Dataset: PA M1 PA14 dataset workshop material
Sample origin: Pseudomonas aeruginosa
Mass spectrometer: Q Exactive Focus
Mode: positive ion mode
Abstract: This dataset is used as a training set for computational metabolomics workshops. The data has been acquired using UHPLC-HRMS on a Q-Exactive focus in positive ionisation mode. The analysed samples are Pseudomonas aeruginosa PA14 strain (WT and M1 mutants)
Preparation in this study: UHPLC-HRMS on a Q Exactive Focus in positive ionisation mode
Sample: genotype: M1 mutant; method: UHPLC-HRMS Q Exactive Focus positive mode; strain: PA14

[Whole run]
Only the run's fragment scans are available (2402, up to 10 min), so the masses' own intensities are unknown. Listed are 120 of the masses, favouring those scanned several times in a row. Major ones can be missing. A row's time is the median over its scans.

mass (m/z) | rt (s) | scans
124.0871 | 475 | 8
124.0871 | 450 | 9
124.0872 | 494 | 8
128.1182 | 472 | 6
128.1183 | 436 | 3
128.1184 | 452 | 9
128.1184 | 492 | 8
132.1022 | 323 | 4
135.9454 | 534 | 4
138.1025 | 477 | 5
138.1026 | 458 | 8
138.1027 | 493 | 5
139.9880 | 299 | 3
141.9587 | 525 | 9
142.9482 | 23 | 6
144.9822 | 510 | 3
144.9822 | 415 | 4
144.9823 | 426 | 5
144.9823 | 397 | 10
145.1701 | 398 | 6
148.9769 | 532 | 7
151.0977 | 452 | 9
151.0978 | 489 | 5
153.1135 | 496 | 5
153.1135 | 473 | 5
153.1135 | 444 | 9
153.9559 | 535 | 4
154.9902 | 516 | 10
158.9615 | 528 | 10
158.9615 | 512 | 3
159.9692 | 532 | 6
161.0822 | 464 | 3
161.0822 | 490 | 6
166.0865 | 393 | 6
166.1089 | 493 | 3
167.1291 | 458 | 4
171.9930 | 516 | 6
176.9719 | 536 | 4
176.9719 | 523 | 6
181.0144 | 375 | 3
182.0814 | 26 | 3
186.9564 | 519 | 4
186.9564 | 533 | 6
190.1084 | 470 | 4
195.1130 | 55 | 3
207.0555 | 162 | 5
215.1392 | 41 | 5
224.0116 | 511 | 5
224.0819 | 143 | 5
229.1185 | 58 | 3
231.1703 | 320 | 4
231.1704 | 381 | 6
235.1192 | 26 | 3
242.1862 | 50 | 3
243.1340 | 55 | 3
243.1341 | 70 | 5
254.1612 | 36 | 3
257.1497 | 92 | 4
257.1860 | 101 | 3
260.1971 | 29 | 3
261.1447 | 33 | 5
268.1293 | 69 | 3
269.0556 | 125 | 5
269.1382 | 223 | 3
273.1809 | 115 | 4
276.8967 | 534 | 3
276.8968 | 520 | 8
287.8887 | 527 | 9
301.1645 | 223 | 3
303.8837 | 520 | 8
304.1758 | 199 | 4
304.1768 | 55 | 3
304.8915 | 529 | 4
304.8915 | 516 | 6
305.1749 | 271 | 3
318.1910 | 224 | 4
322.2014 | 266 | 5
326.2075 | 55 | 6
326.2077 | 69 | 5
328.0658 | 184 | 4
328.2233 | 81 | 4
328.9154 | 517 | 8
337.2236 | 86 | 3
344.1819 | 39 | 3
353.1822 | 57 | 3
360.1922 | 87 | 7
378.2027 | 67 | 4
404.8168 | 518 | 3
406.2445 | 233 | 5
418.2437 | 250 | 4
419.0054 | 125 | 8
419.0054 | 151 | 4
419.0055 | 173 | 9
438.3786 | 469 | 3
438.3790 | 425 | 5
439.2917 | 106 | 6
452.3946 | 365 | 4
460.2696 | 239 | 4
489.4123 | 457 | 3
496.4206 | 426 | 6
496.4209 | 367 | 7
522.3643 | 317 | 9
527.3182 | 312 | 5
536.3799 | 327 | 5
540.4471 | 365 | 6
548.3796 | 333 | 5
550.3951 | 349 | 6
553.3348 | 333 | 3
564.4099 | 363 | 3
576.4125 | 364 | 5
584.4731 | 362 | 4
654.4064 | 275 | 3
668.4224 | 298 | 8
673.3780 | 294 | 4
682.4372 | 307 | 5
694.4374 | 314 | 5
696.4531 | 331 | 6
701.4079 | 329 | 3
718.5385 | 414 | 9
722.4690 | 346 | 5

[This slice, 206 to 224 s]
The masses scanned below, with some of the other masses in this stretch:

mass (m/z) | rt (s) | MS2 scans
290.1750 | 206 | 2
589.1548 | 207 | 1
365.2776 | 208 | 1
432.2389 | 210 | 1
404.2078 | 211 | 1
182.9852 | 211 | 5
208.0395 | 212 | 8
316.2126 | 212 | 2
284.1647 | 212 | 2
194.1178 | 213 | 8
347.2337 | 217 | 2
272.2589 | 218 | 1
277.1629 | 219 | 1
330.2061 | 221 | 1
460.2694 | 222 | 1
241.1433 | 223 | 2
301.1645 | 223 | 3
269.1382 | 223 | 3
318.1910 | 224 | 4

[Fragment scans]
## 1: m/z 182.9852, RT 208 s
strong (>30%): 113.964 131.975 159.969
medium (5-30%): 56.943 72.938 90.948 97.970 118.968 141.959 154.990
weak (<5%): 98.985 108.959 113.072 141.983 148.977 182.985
Reads as inorganic or metal-containing ion.

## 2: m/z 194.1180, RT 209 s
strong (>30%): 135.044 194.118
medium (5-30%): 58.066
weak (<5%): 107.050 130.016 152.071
[M]+ of C11H16NO2; best candidate, uncertain: (4-carboxyphenyl)methyl-trimethylazanium, C[N+](C)(C)Cc1ccc(C(=O)O)cc1.
Assigned peaks: m/z 194.118 C11H16NO2+ (precursor) | m/z 135.044 C8H7O2+ (loss of C3H9N) | m/z 107.050 C7H7O+ (loss of C4H9NO) | m/z 58.066 C3H8N+
Ranked candidates for C11H16NO2 [M]+: (4-carboxyphenyl)methyl-trimethylazanium, C[N+](C)(C)Cc1ccc(C(=O)O)cc1 (58%) | (3-carboxyphenyl)methyl-trimethylazanium, C[N+](C)(C)Cc1cccc(C(=O)O)c1 (6%) | other (36%)

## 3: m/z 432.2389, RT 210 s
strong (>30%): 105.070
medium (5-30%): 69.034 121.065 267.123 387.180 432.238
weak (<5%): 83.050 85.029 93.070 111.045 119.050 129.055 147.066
Ion formula probably C24H34NO6+.
Assigned peaks: m/z 432.238 C24H34NO6+ (precursor) | m/z 387.180 C22H27O6+ (loss of C2H7N) | m/z 267.123 C14H19O5+ | m/z 129.055 C6H9O3+ | m/z 121.065 C8H9O+ | m/z 105.070 C8H9+ | m/z 93.070 C7H9+ | m/z 69.034 C4H5O+

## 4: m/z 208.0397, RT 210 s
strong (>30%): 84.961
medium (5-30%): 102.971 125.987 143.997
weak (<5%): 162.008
Likely calcium adduct ion: CaC7H10N3O2+.

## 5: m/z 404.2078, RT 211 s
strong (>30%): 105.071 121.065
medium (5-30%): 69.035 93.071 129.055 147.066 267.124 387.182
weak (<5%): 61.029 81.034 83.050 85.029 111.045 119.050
Likely formula C22H26O6 ([M+NH4]+, ion C22H30NO6+).
Assigned peaks: m/z 387.182 C22H27O6+ (loss of NH3) | m/z 267.124 C14H19O5+ | m/z 147.066 C6H11O4+ | m/z 129.055 C6H9O3+ | m/z 121.065 C8H9O+ | m/z 111.045 C6H7O2+ | m/z 105.071 C8H9+ | m/z 93.071 C7H9+ | m/z 69.035 C4H5O+
Ranked candidates for C22H26O6 [M+NH4]+: Cc1ccc(C2OC3COC(c4ccc(C)cc4)OC3C(C(O)CO)O2)cc1 (47%) | Cc1ccc(C2OCC(C(O)C(O)C3COC(c4ccc(C)cc4)O3)O2)cc1 (9%) | Cc1ccccc1C1OC2COC(c3ccccc3C)OC2C(C(O)CO)O1 (4%) | Cc1ccc(C2OCC(C3OC(c4ccc(C)cc4)OC3C(O)CO)O2)cc1 (3%) | other (37%)

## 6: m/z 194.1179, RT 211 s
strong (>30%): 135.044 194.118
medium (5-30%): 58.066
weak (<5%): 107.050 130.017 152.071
[M]+ of C11H16NO2; best candidate, uncertain: (4-carboxyphenyl)methyl-trimethylazanium, C[N+](C)(C)Cc1ccc(C(=O)O)cc1.
Assigned peaks: m/z 194.118 C11H16NO2+ (precursor) | m/z 135.044 C8H7O2+ (loss of C3H9N) | m/z 107.050 C7H7O+ (loss of C4H9NO) | m/z 58.066 C3H8N+
Ranked candidates for C11H16NO2 [M]+: (4-carboxyphenyl)methyl-trimethylazanium, C[N+](C)(C)Cc1ccc(C(=O)O)cc1 (58%) | (3-carboxyphenyl)methyl-trimethylazanium, C[N+](C)(C)Cc1cccc(C(=O)O)c1 (6%) | other (36%)

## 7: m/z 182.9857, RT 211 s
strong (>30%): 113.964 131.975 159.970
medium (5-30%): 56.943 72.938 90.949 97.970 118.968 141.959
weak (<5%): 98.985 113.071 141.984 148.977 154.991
Reads as inorganic or metal-containing ion.

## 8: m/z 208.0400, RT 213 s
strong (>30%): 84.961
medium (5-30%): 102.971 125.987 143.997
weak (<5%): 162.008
Likely calcium adduct ion: CaC7H10N3O2+.

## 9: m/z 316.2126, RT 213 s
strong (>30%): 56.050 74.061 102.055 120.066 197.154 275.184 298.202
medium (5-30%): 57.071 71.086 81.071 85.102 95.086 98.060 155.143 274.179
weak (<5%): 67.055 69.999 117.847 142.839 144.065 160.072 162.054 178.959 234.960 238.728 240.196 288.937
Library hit: CCCCCCCCCC(=O)CC(=O)NC(CCO)C(=O)O; C16H29NO5; [M+H]+. Isomers are not excluded.
Assigned peaks: m/z 298.202 C16H28NO4+ (loss of H2O) | m/z 240.196 C14H26NO2+ (loss of C2H4O3) | m/z 197.154 C12H21O2+ | m/z 155.143 C10H19O+ | m/z 144.065 C6H10NO3+ | m/z 120.066 C4H10NO3+ | m/z 102.055 C4H8NO2+ | m/z 98.060 C5H8NO+ | m/z 95.086 C7H11+ | m/z 85.102 C6H13+ | m/z 81.071 C6H9+ | m/z 74.061 C3H8NO+ | m/z 71.086 C5H11+ | m/z 67.055 C5H7+ | m/z 57.071 C4H9+ | m/z 56.050 C3H6N+

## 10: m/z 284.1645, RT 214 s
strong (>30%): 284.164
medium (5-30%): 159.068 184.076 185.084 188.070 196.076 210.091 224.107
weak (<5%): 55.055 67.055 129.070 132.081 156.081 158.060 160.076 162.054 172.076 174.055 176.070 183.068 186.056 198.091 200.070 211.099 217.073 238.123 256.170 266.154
Ion C18H22NO2+; neutral C18H21NO2, RDBE 9; structure open.
Assigned peaks: m/z 284.164 C18H22NO2+ (precursor) | m/z 266.154 C18H20NO+ (loss of H2O) | m/z 256.170 C17H22NO+ (loss of CO) | m/z 238.123 C16H16NO+ (loss of C2H6O) | m/z 224.107 C15H14NO+ (loss of C3H8O) | m/z 210.091 C14H12NO+ (loss of C4H10O) | m/z 198.091 C13H12NO+ (loss of C5H10O) | m/z 196.076 C13H10NO+ (loss of C5H12O) | m/z 188.070 C11H10NO2+ (loss of C7H12) | m/z 186.056 C11H8NO2+ (loss of C7H14) | m/z 185.084 C12H11NO+• | m/z 184.076 C12H10NO+ | m/z 183.068 C12H9NO+• | m/z 176.070 C10H10NO2+ | m/z 172.076 C11H10NO+ | m/z 162.054 C9H8NO2+ | m/z 160.076 C10H10NO+ | m/z 159.068 C10H9NO+• | m/z 158.060 C10H8NO+ | m/z 156.081 C11H10N+ | m/z 67.055 C5H7+ | m/z 55.055 C4H7+

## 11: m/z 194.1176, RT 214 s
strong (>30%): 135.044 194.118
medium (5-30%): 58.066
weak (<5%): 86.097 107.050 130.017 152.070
[M]+ of C11H16NO2; best candidate, uncertain: (4-carboxyphenyl)methyl-trimethylazanium, C[N+](C)(C)Cc1ccc(C(=O)O)cc1.
Assigned peaks: m/z 194.118 C11H16NO2+ (precursor) | m/z 135.044 C8H7O2+ (loss of C3H9N) | m/z 107.050 C7H7O+ (loss of C4H9NO) | m/z 58.066 C3H8N+
Ranked candidates for C11H16NO2 [M]+: (4-carboxyphenyl)methyl-trimethylazanium, C[N+](C)(C)Cc1ccc(C(=O)O)cc1 (58%) | (3-carboxyphenyl)methyl-trimethylazanium, C[N+](C)(C)Cc1cccc(C(=O)O)c1 (6%) | other (36%)

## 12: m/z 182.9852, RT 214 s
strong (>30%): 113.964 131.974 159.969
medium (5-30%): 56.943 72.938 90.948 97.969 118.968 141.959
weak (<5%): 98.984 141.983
Reads as inorganic or metal-containing ion.

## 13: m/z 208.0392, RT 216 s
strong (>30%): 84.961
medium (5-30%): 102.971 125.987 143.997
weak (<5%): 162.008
Likely calcium adduct ion: CaC7H10N3O2+.

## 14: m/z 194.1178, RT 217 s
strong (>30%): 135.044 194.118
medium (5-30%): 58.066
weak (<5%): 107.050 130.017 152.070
[M]+ of C11H16NO2; best candidate, uncertain: (4-carboxyphenyl)methyl-trimethylazanium, C[N+](C)(C)Cc1ccc(C(=O)O)cc1.
Assigned peaks: m/z 194.118 C11H16NO2+ (precursor) | m/z 135.044 C8H7O2+ (loss of C3H9N) | m/z 107.050 C7H7O+ (loss of C4H9NO) | m/z 58.066 C3H8N+
Ranked candidates for C11H16NO2 [M]+: (4-carboxyphenyl)methyl-trimethylazanium, C[N+](C)(C)Cc1ccc(C(=O)O)cc1 (58%) | (3-carboxyphenyl)methyl-trimethylazanium, C[N+](C)(C)Cc1cccc(C(=O)O)c1 (6%) | other (36%)

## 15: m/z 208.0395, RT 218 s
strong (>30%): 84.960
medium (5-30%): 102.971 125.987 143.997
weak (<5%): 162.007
Likely calcium adduct ion: CaC7H10N3O2+.

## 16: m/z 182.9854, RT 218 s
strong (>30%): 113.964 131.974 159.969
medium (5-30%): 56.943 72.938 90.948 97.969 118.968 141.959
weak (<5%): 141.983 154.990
Reads as inorganic or metal-containing ion.

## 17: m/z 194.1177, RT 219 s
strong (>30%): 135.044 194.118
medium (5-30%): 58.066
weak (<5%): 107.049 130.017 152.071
[M]+ of C11H16NO2; best candidate, uncertain: (4-carboxyphenyl)methyl-trimethylazanium, C[N+](C)(C)Cc1ccc(C(=O)O)cc1.
Assigned peaks: m/z 194.118 C11H16NO2+ (precursor) | m/z 135.044 C8H7O2+ (loss of C3H9N) | m/z 107.049 C7H7O+ (loss of C4H9NO) | m/z 58.066 C3H8N+
Ranked candidates for C11H16NO2 [M]+: (4-carboxyphenyl)methyl-trimethylazanium, C[N+](C)(C)Cc1ccc(C(=O)O)cc1 (58%) | (3-carboxyphenyl)methyl-trimethylazanium, C[N+](C)(C)Cc1cccc(C(=O)O)c1 (6%) | other (36%)

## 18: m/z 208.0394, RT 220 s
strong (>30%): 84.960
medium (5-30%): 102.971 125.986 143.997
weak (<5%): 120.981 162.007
Likely calcium adduct ion: CaC7H10N3O2+.

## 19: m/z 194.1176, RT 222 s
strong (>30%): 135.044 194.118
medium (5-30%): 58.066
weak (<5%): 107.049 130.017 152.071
[M]+ of C11H16NO2; best candidate, uncertain: (4-carboxyphenyl)methyl-trimethylazanium, C[N+](C)(C)Cc1ccc(C(=O)O)cc1.
Assigned peaks: m/z 194.118 C11H16NO2+ (precursor) | m/z 152.071 C8H10NO2+ (loss of C3H6) | m/z 135.044 C8H7O2+ (loss of C3H9N) | m/z 107.049 C7H7O+ (loss of C4H9NO) | m/z 58.066 C3H8N+
Ranked candidates for C11H16NO2 [M]+: (4-carboxyphenyl)methyl-trimethylazanium, C[N+](C)(C)Cc1ccc(C(=O)O)cc1 (58%) | (3-carboxyphenyl)methyl-trimethylazanium, C[N+](C)(C)Cc1cccc(C(=O)O)c1 (6%) | other (36%)

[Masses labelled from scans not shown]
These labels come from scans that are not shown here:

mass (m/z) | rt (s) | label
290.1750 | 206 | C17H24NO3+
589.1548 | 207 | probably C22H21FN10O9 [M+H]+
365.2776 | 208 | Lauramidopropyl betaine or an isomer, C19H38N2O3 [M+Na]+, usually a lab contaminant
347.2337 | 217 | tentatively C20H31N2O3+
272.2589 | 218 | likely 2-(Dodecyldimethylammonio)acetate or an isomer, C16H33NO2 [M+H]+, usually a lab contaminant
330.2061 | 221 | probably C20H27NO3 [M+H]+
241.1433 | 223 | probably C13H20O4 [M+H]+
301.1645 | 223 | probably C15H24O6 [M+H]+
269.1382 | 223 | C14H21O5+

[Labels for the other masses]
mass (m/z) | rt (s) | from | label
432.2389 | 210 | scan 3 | tentatively C24H34NO6+
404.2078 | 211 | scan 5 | probably C22H26O6 [M+NH4]+
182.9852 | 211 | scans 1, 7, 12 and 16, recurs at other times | probably an inorganic or metal-containing ion (perhaps background, or a peak's tail)
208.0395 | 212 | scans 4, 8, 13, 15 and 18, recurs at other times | probably a calcium adduct ion (perhaps background, or a peak's tail)
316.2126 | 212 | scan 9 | putatively CCCCCCCCCC(=O)CC(=O)NC(CCO)C(=O)O, C16H29NO5 [M+H]+
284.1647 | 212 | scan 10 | C18H22NO2+
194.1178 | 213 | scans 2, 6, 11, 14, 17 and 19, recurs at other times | tentatively (4-carboxyphenyl)methyl-trimethylazanium, C11H16NO2 [M]+, usually a lab contaminant (perhaps background, or a peak's tail)
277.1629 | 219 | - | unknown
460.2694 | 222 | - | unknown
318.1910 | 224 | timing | probably [M+NH4]+ of the molecule that gives 301.1645 (C15H24O6)

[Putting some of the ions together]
- At 223 s, 2 masses probably come from one molecule, C15H24O6: 301.1645 [M+H]+ and 318.1910 [M+NH4]+.